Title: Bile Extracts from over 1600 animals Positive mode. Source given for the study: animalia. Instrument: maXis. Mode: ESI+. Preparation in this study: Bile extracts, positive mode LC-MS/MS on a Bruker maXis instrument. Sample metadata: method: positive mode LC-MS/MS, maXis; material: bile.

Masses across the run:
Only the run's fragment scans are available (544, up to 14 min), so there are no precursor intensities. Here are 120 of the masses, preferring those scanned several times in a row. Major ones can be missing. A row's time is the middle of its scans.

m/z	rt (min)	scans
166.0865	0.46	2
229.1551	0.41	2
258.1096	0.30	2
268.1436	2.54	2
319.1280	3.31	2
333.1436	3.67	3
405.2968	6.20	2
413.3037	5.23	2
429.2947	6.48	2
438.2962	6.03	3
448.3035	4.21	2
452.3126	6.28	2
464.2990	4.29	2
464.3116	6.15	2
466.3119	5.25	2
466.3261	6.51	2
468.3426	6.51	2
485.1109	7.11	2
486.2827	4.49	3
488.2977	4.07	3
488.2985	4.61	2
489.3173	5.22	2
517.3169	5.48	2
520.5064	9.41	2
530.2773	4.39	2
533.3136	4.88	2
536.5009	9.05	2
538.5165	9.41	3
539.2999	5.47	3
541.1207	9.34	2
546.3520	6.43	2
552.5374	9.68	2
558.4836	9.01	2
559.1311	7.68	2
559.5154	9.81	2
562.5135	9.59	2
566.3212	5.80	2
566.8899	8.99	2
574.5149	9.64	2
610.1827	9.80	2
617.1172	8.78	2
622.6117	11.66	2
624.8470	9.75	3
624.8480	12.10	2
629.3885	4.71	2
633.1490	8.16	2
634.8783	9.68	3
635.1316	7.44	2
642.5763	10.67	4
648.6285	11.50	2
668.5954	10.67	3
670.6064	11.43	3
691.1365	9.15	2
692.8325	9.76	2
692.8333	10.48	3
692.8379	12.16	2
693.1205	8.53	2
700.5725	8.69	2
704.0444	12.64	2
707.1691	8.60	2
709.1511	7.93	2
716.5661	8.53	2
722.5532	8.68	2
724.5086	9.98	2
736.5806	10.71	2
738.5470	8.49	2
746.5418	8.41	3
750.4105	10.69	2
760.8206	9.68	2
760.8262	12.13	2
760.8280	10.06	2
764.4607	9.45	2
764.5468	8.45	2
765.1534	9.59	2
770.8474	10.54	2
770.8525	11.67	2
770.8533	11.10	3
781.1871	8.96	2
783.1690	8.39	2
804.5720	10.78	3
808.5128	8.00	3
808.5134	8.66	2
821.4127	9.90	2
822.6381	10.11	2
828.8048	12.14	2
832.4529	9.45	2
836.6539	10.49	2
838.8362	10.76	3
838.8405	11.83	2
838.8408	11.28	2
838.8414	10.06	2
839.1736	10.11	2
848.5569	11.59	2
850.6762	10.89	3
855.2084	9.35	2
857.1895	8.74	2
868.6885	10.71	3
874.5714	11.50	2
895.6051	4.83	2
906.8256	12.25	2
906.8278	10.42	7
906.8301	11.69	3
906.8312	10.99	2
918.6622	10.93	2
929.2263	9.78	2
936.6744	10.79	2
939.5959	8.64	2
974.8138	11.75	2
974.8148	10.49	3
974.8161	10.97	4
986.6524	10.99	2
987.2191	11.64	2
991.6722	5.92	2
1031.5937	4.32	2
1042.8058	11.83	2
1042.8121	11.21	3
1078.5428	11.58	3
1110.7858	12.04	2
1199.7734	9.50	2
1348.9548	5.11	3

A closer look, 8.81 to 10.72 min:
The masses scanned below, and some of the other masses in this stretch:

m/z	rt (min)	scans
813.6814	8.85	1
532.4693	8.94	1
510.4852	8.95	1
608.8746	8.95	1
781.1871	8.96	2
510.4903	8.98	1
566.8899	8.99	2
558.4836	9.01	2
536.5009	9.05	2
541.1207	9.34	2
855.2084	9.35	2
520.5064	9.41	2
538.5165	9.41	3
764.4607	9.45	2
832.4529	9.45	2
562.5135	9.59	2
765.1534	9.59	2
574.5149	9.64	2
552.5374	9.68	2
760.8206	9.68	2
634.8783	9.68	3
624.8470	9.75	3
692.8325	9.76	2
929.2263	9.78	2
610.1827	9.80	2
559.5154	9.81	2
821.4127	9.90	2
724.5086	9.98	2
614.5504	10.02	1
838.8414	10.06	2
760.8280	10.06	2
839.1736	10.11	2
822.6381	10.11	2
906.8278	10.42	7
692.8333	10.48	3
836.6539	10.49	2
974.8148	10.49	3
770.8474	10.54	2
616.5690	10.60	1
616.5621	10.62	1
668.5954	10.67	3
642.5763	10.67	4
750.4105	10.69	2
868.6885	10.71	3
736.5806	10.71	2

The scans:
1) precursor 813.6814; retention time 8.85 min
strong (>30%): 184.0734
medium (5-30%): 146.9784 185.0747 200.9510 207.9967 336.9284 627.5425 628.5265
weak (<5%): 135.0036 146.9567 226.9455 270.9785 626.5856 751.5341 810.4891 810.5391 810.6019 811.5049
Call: Likely the lipid SM 42:2;O2 (C47H93N2O6P, [M+H]+).
Peaks:
- 184.0734 C5H15NO4P+

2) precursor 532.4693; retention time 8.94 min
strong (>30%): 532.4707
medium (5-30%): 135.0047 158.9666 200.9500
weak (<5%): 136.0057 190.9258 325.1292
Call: Best ion formula, uncertain: C34H62NO3+. This scan alone may not settle the call.

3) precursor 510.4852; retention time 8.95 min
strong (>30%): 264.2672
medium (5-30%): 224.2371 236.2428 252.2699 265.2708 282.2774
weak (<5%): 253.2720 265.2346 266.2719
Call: Fragments are those of a ceramide. Mass fits Cer 18:1;O2/14:0, C32H63NO3, as [M+H]+.
Peaks:
- 282.2774 C18H36NO+
- 264.2672 C18H34N+
- 252.2699 C17H34N+
- 224.2371 C15H30N+

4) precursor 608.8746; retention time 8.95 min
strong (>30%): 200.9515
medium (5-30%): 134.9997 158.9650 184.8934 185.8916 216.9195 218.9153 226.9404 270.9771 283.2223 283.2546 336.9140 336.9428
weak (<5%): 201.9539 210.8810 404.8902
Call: Reads as inorganic or metal-containing ion.

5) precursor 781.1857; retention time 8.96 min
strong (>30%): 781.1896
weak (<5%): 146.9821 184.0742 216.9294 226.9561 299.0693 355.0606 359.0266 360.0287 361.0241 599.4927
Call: Reads as siloxane background ion. This scan alone may not settle the call.

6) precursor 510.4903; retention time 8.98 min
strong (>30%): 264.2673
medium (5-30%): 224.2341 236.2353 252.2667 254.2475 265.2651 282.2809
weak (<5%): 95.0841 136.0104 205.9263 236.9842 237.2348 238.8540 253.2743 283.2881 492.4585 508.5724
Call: Tentatively the lipid Cer 32:1;O2 (C32H63NO3, [M+H]+).
Peaks:
- 282.2809 C18H36NO+
- 264.2673 C18H34N+
- 254.2475 C16H32NO+
- 252.2667 C17H34N+
- 236.2353 C16H30N+

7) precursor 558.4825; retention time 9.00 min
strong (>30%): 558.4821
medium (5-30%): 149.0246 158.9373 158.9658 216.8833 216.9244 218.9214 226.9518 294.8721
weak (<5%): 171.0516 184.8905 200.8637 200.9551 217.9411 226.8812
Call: Best ion formula, uncertain: C36H64NO3+. This scan alone may not settle the call.

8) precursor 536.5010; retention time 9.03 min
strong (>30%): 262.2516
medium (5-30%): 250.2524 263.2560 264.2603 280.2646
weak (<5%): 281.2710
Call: Tentatively the lipid Cer 34:2;O2 (C34H65NO3, [M+H]+).
Peaks:
- 280.2646 C18H34NO+
- 262.2516 C18H32N+
- 250.2524 C17H32N+

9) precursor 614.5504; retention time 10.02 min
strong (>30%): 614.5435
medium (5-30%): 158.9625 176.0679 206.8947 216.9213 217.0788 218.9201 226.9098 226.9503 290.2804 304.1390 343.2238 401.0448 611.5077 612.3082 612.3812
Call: Best ion formula, uncertain: C38H73NNaO3+. Another ion of the same compound would help confirm this.

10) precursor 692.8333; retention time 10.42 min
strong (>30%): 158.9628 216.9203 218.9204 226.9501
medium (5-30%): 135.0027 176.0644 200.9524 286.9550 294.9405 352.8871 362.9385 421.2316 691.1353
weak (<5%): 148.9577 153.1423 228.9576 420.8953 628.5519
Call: Reads as inorganic or metal-containing ion.

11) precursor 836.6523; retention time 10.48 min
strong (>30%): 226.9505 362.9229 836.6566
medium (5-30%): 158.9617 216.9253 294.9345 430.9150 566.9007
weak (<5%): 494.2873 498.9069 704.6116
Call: Best ion formula, uncertain: C49H91NO7P+. This scan alone may not settle the call. Some main peaks are unassigned, so the spectrum may be mixed.

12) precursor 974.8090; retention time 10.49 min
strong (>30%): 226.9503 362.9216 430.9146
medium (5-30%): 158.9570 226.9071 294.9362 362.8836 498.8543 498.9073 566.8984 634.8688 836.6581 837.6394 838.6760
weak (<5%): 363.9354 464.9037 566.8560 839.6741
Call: Reads as salt cluster ion.

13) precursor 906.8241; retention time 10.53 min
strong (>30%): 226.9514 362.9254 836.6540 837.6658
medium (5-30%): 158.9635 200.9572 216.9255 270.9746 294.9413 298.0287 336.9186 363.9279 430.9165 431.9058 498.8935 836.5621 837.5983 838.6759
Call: Reads as salt cluster ion. This scan alone may not settle the call.

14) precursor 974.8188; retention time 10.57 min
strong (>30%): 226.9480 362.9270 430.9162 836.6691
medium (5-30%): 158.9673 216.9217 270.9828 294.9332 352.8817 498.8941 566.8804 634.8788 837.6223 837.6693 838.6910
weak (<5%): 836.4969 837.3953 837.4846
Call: Best ion formula, uncertain: C63H108NO6+. This scan alone may not settle the call. Some main peaks are unassigned, so the spectrum may be mixed.

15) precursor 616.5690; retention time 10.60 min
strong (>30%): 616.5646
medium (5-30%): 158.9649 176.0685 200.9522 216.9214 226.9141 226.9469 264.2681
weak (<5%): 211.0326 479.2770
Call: Best ion formula, uncertain: C40H74NO3+. This scan alone may not settle the call.

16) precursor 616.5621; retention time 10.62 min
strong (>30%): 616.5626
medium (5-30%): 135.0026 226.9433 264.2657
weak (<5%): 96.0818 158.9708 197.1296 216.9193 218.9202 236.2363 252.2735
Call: Best ion formula, uncertain: C40H74NO3+. This scan alone may not settle the call.

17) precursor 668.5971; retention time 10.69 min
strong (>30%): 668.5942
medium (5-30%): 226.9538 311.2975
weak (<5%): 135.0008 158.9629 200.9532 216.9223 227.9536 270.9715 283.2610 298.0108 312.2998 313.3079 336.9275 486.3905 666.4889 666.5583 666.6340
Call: Reads as inorganic or metal-containing ion.

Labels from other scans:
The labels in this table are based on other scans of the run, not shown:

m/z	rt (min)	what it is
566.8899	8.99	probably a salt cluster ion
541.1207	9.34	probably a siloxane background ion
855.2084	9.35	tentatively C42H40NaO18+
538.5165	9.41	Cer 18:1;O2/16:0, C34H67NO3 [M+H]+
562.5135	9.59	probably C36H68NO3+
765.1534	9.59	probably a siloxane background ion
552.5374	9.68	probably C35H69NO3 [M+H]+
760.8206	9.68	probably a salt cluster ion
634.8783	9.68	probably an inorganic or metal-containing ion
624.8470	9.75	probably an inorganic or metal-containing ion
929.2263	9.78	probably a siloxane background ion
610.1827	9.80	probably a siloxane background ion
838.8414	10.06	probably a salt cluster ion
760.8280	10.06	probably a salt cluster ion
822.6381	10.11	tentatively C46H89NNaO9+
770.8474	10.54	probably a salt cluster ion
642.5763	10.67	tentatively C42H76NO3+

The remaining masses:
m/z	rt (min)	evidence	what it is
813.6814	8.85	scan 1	likely SM 42:2;O2, C47H93N2O6P [M+H]+
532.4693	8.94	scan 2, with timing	tentatively C34H62NO3+, though it may just be [M+Na]+ of the molecule that gives 510.4852 (Cer 18:1;O2/14:0)
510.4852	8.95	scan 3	Cer 18:1;O2/14:0, C32H63NO3 [M+H]+
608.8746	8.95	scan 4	probably an inorganic or metal-containing ion
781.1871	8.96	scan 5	probably a siloxane background ion
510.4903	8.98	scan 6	tentatively Cer 32:1;O2, C32H63NO3 [M+H]+
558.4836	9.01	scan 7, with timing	tentatively C36H64NO3+, though it may just be [M+Na]+ of the molecule that gives 536.5009 (tentatively Cer 34:2;O2)
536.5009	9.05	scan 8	tentatively Cer 34:2;O2, C34H65NO3 [M+H]+
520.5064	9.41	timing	probably [M+H-H2O]+ of the molecule that gives 538.5165 (Cer 18:1;O2/16:0)
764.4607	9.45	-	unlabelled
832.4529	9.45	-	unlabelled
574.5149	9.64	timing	probably [M+Na]+ of the molecule that gives 552.5374 (C35H69NO3)
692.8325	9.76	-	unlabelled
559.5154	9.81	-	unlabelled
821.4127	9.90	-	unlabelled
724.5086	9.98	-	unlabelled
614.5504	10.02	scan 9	tentatively C38H73NNaO3+
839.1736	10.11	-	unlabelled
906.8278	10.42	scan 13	probably a salt cluster ion
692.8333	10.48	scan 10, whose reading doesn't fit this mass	unlabelled
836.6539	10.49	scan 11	tentatively C49H91NO7P+ (the spectrum may be mixed)
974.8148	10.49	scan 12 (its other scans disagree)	probably a salt cluster ion
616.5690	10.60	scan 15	tentatively C40H74NO3+
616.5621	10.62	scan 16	tentatively C40H74NO3+
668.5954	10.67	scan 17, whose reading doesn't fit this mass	unlabelled
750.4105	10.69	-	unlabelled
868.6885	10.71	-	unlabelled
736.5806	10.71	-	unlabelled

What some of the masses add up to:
- At 9.41 min, 2 masses probably come from one molecule, Cer 18:1;O2/16:0 (C34H67NO3): 538.5165 [M+H]+ and 520.5064 [M+H-H2O]+.
- At 9.68 min, 2 masses probably come from one molecule, C35H69NO3: 552.5374 [M+H]+ and 574.5149 [M+Na]+.